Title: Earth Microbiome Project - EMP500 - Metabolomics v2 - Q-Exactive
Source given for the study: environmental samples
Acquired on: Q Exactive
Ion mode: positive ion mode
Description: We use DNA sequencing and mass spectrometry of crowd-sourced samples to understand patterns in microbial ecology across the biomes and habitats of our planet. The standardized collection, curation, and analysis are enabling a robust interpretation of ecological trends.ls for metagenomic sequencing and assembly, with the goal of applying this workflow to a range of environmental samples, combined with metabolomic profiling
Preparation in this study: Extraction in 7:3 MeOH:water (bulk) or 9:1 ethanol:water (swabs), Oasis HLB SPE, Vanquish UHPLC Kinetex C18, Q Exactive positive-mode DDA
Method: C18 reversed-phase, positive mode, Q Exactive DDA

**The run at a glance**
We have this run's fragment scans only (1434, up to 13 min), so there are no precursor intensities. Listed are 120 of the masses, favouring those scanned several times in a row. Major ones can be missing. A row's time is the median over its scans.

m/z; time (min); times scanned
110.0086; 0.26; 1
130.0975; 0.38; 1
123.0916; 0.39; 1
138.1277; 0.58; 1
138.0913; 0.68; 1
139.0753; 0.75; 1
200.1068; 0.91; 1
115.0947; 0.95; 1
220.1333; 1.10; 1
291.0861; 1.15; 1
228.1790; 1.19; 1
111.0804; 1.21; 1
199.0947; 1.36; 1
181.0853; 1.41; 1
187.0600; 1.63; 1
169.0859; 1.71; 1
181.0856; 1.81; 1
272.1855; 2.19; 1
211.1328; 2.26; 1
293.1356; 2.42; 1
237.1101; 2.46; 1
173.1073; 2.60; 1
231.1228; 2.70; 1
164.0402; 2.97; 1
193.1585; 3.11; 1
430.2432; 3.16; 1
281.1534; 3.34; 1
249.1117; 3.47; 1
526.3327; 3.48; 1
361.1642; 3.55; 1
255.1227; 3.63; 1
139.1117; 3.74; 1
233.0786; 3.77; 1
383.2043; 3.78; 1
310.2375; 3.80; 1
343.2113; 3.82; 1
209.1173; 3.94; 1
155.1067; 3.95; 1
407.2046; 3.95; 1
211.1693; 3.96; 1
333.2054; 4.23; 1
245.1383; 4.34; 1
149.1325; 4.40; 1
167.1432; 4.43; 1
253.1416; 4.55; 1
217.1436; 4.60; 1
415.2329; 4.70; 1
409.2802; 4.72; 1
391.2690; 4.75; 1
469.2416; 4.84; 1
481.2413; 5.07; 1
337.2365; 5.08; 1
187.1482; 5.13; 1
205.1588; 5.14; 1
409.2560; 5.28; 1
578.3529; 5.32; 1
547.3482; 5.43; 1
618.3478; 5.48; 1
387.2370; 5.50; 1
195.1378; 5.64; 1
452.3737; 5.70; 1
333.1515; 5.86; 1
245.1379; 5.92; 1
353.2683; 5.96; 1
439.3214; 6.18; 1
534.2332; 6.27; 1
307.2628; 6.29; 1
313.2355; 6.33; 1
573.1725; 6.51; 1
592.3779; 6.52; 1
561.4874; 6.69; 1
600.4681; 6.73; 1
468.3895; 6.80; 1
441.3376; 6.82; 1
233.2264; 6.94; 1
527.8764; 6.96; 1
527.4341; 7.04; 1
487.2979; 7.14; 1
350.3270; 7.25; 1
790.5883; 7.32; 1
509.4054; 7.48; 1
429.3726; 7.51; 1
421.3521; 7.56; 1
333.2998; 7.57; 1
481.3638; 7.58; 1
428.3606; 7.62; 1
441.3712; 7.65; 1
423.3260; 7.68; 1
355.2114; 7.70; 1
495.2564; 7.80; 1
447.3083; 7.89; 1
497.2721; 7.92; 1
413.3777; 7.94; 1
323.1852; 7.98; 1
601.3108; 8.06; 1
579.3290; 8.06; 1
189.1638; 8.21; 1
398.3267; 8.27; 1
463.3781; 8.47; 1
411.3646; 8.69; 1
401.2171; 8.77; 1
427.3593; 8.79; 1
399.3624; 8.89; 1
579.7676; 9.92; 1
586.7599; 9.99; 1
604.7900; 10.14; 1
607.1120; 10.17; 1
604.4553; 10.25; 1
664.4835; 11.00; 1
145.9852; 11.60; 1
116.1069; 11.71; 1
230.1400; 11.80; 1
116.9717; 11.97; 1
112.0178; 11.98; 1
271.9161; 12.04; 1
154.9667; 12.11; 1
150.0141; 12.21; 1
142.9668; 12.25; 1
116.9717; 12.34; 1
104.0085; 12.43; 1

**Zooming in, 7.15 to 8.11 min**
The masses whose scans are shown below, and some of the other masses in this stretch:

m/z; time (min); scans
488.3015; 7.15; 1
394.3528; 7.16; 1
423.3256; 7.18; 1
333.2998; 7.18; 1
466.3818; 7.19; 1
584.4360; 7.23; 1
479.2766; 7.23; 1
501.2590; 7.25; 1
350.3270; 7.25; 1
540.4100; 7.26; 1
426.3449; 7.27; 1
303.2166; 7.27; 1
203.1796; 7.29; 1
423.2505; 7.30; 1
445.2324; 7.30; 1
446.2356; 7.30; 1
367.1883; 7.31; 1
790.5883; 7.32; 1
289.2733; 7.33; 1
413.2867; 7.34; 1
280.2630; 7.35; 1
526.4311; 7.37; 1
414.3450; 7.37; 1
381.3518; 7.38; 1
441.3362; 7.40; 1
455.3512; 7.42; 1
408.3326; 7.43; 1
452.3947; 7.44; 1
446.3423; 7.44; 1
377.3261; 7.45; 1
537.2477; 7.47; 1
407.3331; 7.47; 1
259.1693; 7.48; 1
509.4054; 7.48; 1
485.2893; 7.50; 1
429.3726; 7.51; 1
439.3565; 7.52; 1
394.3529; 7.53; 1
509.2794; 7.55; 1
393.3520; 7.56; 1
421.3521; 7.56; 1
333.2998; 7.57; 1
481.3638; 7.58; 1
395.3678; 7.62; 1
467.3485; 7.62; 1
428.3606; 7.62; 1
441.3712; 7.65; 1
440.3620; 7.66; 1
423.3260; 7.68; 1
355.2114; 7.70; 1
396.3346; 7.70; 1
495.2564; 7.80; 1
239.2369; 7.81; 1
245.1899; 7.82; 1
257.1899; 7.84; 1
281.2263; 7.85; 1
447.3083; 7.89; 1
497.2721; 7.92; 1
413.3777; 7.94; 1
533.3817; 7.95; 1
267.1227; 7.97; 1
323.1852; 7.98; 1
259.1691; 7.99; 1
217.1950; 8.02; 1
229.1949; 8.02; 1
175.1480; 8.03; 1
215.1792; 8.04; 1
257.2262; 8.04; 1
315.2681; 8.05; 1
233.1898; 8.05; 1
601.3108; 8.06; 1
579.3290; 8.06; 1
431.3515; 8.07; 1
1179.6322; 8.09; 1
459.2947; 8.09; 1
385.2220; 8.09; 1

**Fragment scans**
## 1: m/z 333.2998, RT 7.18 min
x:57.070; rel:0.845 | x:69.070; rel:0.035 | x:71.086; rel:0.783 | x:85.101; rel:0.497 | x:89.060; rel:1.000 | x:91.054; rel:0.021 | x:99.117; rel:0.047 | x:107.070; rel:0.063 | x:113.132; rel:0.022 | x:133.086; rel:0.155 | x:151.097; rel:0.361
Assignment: [M+H]+ of C19H40O4; a weak lead is 2-[2-(2-tridecoxyethoxy)ethoxy]ethanol, CCCCCCCCCCCCCOCCOCCOCCO or something close to it. Likely class: Organooxygen compounds.

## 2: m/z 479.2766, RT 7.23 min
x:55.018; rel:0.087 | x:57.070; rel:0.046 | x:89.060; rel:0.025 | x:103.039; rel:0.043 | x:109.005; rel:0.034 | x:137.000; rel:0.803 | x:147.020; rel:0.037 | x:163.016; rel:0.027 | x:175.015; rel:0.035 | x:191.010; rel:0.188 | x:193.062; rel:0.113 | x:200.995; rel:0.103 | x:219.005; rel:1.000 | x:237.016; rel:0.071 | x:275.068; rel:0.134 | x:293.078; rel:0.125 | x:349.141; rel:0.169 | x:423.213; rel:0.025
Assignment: Tentative composition C28H40NaO5+. A better scan would help confirm this.

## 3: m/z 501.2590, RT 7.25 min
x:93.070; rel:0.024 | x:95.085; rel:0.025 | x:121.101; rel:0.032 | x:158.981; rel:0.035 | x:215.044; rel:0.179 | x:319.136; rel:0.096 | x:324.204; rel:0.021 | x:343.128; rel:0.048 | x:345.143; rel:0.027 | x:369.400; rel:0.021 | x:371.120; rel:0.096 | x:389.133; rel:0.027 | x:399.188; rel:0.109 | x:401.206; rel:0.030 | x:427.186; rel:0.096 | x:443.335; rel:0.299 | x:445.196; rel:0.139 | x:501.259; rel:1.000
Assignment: Precursor loses C4H8 to 445.196. Small ions: 95.085 C7H11+, 93.070 C7H9+. Formula: undetermined. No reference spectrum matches.

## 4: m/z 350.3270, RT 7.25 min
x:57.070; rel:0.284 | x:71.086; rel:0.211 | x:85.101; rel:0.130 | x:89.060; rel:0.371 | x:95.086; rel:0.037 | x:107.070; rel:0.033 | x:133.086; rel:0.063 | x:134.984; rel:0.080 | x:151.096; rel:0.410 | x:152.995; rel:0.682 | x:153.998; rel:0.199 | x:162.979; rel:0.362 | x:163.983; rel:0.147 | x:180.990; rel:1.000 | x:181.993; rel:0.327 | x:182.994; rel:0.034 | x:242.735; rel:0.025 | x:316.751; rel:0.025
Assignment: Comes out with scan 1, and the two masses fit one molecule, C19H40O4, as [M+H]+ there and [M+NH4]+ here. The ion is then C19H44NO4+.

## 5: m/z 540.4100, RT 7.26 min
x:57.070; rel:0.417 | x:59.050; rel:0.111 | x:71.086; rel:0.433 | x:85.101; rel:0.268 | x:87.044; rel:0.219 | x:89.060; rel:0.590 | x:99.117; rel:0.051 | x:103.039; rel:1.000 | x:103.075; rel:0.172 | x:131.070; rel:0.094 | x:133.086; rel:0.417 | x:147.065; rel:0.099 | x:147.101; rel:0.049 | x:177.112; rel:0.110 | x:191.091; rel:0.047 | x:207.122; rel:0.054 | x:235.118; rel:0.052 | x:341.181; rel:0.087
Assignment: [M+NH4]+ of C27H54O9; a weak lead is CCCCCCCCCCCCCOCCOCCOCCOCCOCCOCCOCC(=O)O or something close to it. Likely class: Carboxylic acids and derivatives.

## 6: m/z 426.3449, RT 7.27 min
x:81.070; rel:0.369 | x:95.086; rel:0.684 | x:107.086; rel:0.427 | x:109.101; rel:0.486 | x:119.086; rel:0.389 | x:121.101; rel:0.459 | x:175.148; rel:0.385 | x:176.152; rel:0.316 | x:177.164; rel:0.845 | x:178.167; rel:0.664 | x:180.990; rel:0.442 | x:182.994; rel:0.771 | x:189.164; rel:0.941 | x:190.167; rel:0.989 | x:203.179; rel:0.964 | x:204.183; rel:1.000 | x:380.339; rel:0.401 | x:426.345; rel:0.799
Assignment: Precursor loses CH2O2 to 380.339. Ion formula C29H45O2+; adduct and structure open. The selected precursor is its M+1 isotope peak.

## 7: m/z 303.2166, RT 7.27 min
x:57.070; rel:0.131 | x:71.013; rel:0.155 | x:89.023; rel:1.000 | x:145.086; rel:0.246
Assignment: [M+H]+ of C16H30O5; best candidate, uncertain: dibutyl 2-butoxybutanedioate, CCCCOC(=O)CC(OCCCC)C(=O)OCCCC.
Structure candidates for C16H30O5 [M+H]+, most likely first: dibutyl 2-butoxybutanedioate, CCCCOC(=O)CC(OCCCC)C(=O)OCCCC: 0.60 | bis(2-methylpropyl) 2-(2-methylpropoxy)butanedioate, CC(C)COC(=O)CC(OCC(C)C)C(=O)OCC(C)C: 0.09 | other: 0.31

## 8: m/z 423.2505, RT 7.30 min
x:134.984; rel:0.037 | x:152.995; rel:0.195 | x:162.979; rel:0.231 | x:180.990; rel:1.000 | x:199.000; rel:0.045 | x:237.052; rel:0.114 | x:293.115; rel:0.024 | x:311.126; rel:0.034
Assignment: Peaks explained: 237.052 C8H14O6P+, 180.990 C4H6O6P+, 162.979 C4H4O5P+, 152.995 C3H6O5P+. [M+H]+ of C20H39O7P; best candidate, uncertain: dibutyl 2-dibutoxyphosphorylbutanedioate, CCCCOC(=O)CC(C(=O)OCCCC)P(=O)(OCCCC)OCCCC. Likely class: Organic phosphonic acids and derivatives.
Structure candidates for C20H39O7P [M+H]+, most likely first: dibutyl 2-dibutoxyphosphorylbutanedioate, CCCCOC(=O)CC(C(=O)OCCCC)P(=O)(OCCCC)OCCCC: 0.63 | other: 0.37

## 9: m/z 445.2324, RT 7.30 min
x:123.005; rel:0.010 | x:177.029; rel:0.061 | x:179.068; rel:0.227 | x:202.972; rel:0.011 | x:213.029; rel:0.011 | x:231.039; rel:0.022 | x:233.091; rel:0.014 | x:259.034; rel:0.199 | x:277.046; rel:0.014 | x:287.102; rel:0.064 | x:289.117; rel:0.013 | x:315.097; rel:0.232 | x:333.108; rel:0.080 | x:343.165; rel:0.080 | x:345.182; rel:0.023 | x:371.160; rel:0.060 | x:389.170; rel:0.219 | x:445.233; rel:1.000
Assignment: Elutes with scan 8, and together they fit one molecule, C20H39O7P, as [M+H]+ there and [M+Na]+ here. Precursor loses C4H8 to 389.170. Peaks explained: 389.170 C16H31NaO7P+, 315.097 C12H21NaO6P+, 179.068 C8H12NaO3+. [M+Na]+ of C20H39O7P; best candidate, uncertain: dibutyl 2-dibutoxyphosphorylbutanedioate, CCCCOC(=O)CC(C(=O)OCCCC)P(=O)(OCCCC)OCCCC. Likely class: Organic phosphonic acids and derivatives.
Structure candidates for C20H39O7P [M+Na]+, most likely first: dibutyl 2-dibutoxyphosphorylbutanedioate, CCCCOC(=O)CC(C(=O)OCCCC)P(=O)(OCCCC)OCCCC: 0.54 | CC(C)COC(=O)CC(C(=O)OCC(C)C)P(=O)(OCC(C)C)OCC(C)C (in silico): 0.06 | other: 0.40

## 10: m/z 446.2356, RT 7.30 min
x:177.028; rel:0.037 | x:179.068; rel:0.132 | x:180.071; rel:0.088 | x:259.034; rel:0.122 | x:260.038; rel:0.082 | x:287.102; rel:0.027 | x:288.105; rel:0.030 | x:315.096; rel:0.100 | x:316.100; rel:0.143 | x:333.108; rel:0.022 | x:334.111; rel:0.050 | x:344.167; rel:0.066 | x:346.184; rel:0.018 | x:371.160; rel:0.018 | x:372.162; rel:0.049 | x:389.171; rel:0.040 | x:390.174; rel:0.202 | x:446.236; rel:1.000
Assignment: Precursor loses C4H8 to 390.174. Ion formula C20H39NaO7P+; adduct and structure open. The selected precursor is its M+1 isotope peak.

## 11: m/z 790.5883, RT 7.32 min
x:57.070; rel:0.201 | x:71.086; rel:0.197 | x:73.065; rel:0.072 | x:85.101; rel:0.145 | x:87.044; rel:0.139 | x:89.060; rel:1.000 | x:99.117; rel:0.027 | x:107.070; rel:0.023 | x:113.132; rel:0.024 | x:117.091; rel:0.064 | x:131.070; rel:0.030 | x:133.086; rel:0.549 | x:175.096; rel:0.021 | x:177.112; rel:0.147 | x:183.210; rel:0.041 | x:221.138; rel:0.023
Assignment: Ion C39H84NO14+, likely [M+NH4]+ of C39H80O14; structure open. Likely class: Organooxygen compounds.
Structure candidates for C39H80O14 [M+NH4]+, most likely first: CCCCCCCCCCCCCOCCOCCOCCOCCOCCOCCOCCOCCOCCOCCOCCOCCOCCO: 0.26 | CC(C)CCCCCCCCCCOCCOCCOCCOCCOCCOCCOCCOCCOCCOCCOCCOCCOCCO: 0.05 | other: 0.69

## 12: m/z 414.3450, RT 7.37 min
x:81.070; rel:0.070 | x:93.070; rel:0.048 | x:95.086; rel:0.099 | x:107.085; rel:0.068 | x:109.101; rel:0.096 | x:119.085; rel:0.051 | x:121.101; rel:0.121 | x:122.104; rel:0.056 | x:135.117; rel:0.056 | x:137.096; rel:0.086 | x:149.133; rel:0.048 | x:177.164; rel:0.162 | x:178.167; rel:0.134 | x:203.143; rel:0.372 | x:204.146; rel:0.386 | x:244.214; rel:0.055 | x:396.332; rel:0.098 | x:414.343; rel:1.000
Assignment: Tentative composition C28H45O2+. The selected precursor is its M+1 isotope peak.

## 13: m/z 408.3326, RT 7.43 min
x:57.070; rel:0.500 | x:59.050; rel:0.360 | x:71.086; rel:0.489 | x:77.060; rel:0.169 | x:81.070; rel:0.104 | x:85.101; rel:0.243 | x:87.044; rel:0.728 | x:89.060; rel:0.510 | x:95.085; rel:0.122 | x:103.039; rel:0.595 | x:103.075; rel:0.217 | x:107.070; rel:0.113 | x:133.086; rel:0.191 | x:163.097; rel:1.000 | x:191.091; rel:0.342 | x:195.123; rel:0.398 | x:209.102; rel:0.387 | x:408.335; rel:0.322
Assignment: Peaks explained: 163.097 C7H15O4+, 103.039 C4H7O3+, 87.044 C4H7O2+. Ion C21H46NO6+, likely [M+NH4]+ of C21H42O6; structure open. Likely class: Carboxylic acids and derivatives.

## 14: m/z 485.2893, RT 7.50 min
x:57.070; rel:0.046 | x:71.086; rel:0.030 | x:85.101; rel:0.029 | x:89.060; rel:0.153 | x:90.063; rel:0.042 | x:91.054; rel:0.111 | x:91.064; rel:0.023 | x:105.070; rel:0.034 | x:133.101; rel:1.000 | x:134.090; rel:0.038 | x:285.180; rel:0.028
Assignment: [M+H]+ of C29H40O6; best candidate, uncertain: CCCc1ccc(C2OC(C(O)CO)C3OC(c4ccc(CCC)cc4)OC(CCC)C3O2)cc1. Likely class: Benzene and substituted derivatives.
Structure candidates for C29H40O6 [M+H]+, most likely first: CCCc1ccc(C2OC(C(O)CO)C3OC(c4ccc(CCC)cc4)OC(CCC)C3O2)cc1: 0.70 | other: 0.30

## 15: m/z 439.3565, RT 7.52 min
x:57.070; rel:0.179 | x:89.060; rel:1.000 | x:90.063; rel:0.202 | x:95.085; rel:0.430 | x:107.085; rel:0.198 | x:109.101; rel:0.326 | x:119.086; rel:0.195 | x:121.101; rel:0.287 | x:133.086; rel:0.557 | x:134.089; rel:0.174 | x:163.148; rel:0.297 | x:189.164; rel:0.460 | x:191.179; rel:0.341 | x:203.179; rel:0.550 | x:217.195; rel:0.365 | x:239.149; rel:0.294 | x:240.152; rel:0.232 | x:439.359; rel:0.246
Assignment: Ion formula C30H47O2+; adduct and structure open. Likely class: Prenol lipids.

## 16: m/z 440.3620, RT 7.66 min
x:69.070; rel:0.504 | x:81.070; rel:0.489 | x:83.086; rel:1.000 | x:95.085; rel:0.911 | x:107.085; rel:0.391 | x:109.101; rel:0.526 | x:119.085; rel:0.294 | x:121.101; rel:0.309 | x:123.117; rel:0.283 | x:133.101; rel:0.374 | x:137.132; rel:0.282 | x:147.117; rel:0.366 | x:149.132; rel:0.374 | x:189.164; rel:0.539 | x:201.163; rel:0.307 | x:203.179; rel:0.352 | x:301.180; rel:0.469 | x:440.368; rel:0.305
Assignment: Tentative composition C30H47O2+. The selected precursor is its M+1 isotope peak.

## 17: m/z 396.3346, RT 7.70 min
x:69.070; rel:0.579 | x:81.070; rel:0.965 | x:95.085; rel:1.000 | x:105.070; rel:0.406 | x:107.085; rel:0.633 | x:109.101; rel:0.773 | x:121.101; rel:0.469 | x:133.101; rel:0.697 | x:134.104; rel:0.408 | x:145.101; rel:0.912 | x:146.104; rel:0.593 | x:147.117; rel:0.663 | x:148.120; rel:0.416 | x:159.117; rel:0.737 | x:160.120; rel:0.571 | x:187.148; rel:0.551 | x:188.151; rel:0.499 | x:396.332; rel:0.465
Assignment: Tentative composition C28H43O+. The selected precursor is its M+1 isotope peak.

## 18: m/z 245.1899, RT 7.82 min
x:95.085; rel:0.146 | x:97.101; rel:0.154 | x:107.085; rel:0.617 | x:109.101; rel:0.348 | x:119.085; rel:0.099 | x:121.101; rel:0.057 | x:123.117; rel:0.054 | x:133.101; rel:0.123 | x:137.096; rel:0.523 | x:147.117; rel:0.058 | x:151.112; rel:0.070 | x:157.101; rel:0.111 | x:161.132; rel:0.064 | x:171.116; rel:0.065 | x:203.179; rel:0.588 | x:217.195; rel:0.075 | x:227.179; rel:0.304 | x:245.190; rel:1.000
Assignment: Ion formula C17H25O+; adduct and structure open.

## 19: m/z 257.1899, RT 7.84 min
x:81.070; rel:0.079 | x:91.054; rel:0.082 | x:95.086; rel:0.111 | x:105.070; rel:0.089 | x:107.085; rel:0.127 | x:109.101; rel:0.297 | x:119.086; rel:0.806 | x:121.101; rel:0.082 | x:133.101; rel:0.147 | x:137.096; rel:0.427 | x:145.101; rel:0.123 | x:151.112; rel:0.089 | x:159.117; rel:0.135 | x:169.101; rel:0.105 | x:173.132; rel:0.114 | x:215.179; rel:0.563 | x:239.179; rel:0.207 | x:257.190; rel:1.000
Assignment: Ion formula C18H25O+; adduct and structure open.

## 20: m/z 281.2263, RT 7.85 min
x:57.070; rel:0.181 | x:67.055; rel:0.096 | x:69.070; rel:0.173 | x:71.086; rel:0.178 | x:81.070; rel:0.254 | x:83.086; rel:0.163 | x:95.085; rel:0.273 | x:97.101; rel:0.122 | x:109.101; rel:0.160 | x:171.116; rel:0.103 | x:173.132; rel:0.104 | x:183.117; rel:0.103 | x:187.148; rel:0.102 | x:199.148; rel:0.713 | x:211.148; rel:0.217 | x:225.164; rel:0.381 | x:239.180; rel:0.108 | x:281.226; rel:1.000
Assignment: Precursor loses C3H6 to 239.180, C4H8 to 225.164. Peaks explained: 225.164 C17H21+, 199.148 C15H19+. Tentative composition C21H29+.

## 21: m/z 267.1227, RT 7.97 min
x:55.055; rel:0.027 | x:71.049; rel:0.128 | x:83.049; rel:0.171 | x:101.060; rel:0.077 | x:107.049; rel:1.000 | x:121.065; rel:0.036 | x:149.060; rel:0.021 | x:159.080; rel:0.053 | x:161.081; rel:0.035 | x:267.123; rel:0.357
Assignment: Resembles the [M+H-H2O]+ spectrum of Phomopsolid B (CC=C(C)C(=O)OC1C=CC(=O)OC1C=CC(O)C(C)O, m/z 279.1227); the precursor differs by -C. That gives C14H19O5+. The scaffold is a hypothesis.

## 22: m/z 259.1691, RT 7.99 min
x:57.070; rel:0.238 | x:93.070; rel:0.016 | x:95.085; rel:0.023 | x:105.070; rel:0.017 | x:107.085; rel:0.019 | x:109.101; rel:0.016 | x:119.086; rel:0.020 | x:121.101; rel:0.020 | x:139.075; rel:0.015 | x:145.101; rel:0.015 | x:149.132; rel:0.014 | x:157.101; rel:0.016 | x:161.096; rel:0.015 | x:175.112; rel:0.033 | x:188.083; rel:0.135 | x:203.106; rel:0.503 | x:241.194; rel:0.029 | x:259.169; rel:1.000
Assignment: Ion formula C17H23O2+; adduct and structure open.

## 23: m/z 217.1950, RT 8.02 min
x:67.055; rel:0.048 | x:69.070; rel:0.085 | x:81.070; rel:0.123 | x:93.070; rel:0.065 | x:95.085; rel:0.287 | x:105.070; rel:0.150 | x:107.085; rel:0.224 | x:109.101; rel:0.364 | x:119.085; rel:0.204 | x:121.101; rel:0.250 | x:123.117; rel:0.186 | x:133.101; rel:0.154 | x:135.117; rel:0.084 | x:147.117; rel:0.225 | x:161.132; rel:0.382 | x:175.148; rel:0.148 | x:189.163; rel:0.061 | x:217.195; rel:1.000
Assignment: Ion formula C16H25+; adduct and structure open.

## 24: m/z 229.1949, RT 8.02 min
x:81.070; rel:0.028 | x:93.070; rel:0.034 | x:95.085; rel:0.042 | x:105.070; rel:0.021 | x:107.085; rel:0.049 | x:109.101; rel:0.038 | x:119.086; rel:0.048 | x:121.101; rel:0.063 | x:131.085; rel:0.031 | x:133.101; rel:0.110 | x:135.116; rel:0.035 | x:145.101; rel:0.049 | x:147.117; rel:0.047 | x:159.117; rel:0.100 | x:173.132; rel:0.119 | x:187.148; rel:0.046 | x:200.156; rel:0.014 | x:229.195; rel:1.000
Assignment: Peaks explained: 173.132 C13H17+, 159.117 C12H15+, 145.101 C11H13+, 133.101 C10H13+, 119.086 C9H11+, 107.085 C8H11+. Ion formula C17H25+; adduct and structure open.

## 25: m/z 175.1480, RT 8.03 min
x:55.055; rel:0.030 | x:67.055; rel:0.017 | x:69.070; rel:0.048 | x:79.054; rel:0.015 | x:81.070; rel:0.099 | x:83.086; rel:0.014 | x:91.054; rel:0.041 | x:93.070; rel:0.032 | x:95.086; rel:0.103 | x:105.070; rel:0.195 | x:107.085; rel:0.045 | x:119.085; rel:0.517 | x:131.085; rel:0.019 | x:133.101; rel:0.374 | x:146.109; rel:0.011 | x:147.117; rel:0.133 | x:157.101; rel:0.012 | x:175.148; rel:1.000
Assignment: Ion formula C13H19+; adduct and structure open.

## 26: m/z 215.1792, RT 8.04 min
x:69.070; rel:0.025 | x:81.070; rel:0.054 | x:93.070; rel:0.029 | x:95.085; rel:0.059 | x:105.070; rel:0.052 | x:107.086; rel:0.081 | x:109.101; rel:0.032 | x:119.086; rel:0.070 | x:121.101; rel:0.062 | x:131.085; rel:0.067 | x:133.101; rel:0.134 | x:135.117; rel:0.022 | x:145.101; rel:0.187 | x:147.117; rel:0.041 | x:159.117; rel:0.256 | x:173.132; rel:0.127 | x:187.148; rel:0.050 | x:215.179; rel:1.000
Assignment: Ion formula C16H23+; adduct and structure open.

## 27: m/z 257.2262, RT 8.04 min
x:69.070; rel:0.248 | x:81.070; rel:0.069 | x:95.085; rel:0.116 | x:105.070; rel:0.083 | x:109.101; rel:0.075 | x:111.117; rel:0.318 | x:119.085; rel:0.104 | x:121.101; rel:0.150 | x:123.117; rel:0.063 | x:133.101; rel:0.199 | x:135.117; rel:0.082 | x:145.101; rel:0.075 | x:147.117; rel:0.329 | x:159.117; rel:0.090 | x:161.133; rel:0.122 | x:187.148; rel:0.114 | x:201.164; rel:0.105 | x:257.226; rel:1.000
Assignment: Peaks explained: 147.117 C11H15+, 111.117 C8H15+, 69.070 C5H9+. Ion formula C19H29+; adduct and structure open.

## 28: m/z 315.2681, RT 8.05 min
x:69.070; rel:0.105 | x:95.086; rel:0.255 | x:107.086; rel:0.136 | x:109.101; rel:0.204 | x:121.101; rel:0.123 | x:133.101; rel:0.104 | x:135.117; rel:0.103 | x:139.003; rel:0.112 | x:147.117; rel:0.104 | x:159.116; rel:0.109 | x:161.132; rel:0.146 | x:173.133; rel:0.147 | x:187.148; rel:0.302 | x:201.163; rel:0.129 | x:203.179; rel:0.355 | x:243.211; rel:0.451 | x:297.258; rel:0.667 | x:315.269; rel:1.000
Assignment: Ion formula C22H35O+; adduct and structure open. Likely class: Steroids and steroid derivatives.

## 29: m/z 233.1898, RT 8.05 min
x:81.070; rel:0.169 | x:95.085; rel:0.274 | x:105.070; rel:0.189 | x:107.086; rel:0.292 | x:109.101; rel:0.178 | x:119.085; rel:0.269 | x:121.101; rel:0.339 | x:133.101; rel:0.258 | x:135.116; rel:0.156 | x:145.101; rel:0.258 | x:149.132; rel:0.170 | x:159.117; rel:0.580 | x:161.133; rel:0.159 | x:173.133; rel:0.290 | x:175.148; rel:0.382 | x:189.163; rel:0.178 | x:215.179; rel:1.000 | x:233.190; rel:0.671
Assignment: Ion formula C16H25O+; adduct and structure open.

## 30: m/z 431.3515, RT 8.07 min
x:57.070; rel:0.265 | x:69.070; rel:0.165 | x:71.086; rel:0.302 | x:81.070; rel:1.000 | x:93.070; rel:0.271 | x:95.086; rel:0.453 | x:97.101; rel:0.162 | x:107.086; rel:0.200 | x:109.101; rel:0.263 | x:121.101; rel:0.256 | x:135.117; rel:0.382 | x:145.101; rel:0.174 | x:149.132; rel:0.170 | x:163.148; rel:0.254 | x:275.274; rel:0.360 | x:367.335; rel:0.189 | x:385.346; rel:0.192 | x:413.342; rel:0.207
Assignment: Peaks explained: 275.274 C20H35+, 135.117 C10H15+, 95.086 C7H11+, 93.070 C7H9+, 81.070 C6H9+, 71.086 C5H11+. Ion formula C28H47O3+; adduct and structure open.

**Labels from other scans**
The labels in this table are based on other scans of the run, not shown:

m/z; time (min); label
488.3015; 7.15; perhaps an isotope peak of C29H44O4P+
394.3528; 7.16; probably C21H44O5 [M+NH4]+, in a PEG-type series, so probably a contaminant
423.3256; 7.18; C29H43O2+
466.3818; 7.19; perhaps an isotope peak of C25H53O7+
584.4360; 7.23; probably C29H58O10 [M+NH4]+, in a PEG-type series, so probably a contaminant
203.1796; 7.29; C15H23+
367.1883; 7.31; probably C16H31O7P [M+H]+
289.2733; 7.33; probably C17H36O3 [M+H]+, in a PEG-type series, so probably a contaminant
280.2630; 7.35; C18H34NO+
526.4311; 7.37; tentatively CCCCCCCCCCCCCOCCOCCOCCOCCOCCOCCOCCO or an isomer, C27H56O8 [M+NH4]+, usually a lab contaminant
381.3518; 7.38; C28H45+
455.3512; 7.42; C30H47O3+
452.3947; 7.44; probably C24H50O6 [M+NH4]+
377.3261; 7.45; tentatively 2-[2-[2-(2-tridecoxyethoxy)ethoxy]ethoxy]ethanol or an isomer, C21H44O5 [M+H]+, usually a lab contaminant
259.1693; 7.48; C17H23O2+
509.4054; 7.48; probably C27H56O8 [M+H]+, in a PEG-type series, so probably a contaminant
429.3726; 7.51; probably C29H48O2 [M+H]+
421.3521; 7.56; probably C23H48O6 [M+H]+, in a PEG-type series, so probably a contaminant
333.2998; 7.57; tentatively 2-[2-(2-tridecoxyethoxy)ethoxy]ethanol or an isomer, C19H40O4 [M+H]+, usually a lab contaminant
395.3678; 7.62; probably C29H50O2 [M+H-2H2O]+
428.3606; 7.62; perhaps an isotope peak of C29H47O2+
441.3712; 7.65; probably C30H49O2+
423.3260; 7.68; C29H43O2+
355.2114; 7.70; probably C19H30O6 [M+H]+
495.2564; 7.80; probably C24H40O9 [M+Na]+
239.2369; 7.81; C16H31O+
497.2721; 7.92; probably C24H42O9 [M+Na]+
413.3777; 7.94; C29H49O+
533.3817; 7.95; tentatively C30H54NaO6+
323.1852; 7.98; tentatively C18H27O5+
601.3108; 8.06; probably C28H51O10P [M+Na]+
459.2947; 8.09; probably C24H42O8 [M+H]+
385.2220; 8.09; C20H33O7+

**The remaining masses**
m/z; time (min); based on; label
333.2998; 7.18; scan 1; tentatively 2-[2-(2-tridecoxyethoxy)ethoxy]ethanol or an isomer, C19H40O4 [M+H]+, usually a lab contaminant
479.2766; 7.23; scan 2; tentatively C28H40NaO5+
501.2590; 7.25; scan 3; unassigned
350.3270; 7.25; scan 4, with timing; probably [M+NH4]+ of the molecule that gives 333.2998 (tentatively 2-[2-(2-tridecoxyethoxy)ethoxy]ethanol or an isomer), usually a lab contaminant
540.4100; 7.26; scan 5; tentatively CCCCCCCCCCCCCOCCOCCOCCOCCOCCOCCOCC(=O)O or an isomer, C27H54O9 [M+NH4]+, usually a lab contaminant
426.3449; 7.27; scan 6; perhaps an isotope peak of C29H45O2+
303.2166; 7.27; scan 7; tentatively dibutyl 2-butoxybutanedioate, C16H30O5 [M+H]+, usually a lab contaminant
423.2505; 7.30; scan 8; tentatively dibutyl 2-dibutoxyphosphorylbutanedioate, C20H39O7P [M+H]+, usually a lab contaminant
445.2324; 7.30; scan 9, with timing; probably [M+Na]+ of the molecule that gives 423.2505 (tentatively dibutyl 2-dibutoxyphosphorylbutanedioate), usually a lab contaminant
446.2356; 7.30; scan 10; perhaps an isotope peak of C20H39NaO7P+
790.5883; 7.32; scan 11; probably C39H80O14 [M+NH4]+
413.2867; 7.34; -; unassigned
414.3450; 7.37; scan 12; perhaps an isotope peak of C28H45O2+
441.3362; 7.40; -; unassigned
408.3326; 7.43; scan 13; probably C21H42O6 [M+NH4]+, in a PEG-type series, so probably a contaminant
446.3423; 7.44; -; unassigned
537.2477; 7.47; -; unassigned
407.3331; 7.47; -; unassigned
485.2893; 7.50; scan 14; tentatively CCCc1ccc(C2OC(C(O)CO)C3OC(c4ccc(CCC)cc4)OC(CCC)C3O2)cc1, C29H40O6 [M+H]+
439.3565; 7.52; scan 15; C30H47O2+
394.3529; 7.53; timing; probably [M+NH4]+ of the molecule that gives 377.3261 (C21H44O5), usually a lab contaminant
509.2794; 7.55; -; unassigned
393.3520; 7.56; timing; probably [M+H-2H2O]+ of the molecule that gives 429.3726 (C29H48O2)
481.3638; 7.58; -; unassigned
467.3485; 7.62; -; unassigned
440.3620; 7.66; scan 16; perhaps an isotope peak of C30H47O2+
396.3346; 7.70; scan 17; perhaps an isotope peak of C28H43O+
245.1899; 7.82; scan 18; C17H25O+
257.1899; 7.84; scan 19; C18H25O+
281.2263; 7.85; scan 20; tentatively C21H29+
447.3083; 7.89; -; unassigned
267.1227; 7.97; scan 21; C14H19O5+
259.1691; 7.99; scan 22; C17H23O2+
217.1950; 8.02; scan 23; C16H25+
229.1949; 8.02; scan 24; C17H25+
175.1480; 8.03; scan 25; C13H19+
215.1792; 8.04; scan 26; C16H23+
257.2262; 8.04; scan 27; C19H29+
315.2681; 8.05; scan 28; C22H35O+
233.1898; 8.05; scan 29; C16H25O+
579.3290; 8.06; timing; probably [M+H]+ of the molecule that gives 601.3108 (C28H51O10P)
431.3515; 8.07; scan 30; C28H47O3+
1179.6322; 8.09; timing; probably [2M+Na]+ of the molecule that gives 601.3108 (C28H51O10P)

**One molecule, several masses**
- At 7.18 min, 2 masses probably come from one molecule, tentatively 2-[2-(2-tridecoxyethoxy)ethoxy]ethanol or an isomer (C19H40O4), usually a lab contaminant: 333.2998 [M+H]+ and 350.3270 [M+NH4]+.
- At 7.30 min, 2 masses probably come from one molecule, tentatively dibutyl 2-dibutoxyphosphorylbutanedioate (C20H39O7P), usually a lab contaminant: 423.2505 [M+H]+ and 445.2324 [M+Na]+.
- At 7.45 min, 2 masses probably come from one molecule, tentatively 2-[2-[2-(2-tridecoxyethoxy)ethoxy]ethoxy]ethanol or an isomer (C21H44O5), usually a lab contaminant: 377.3261 [M+H]+ and 394.3529 [M+NH4]+.
- At 7.51 min, 2 masses probably come from one molecule, C29H48O2: 429.3726 [M+H]+ and 393.3520 [M+H-2H2O]+.
- At 8.06 min, 3 masses probably come from one molecule, C28H51O10P: 601.3108 [M+Na]+, 579.3290 [M+H]+ and 1179.6322 [2M+Na]+.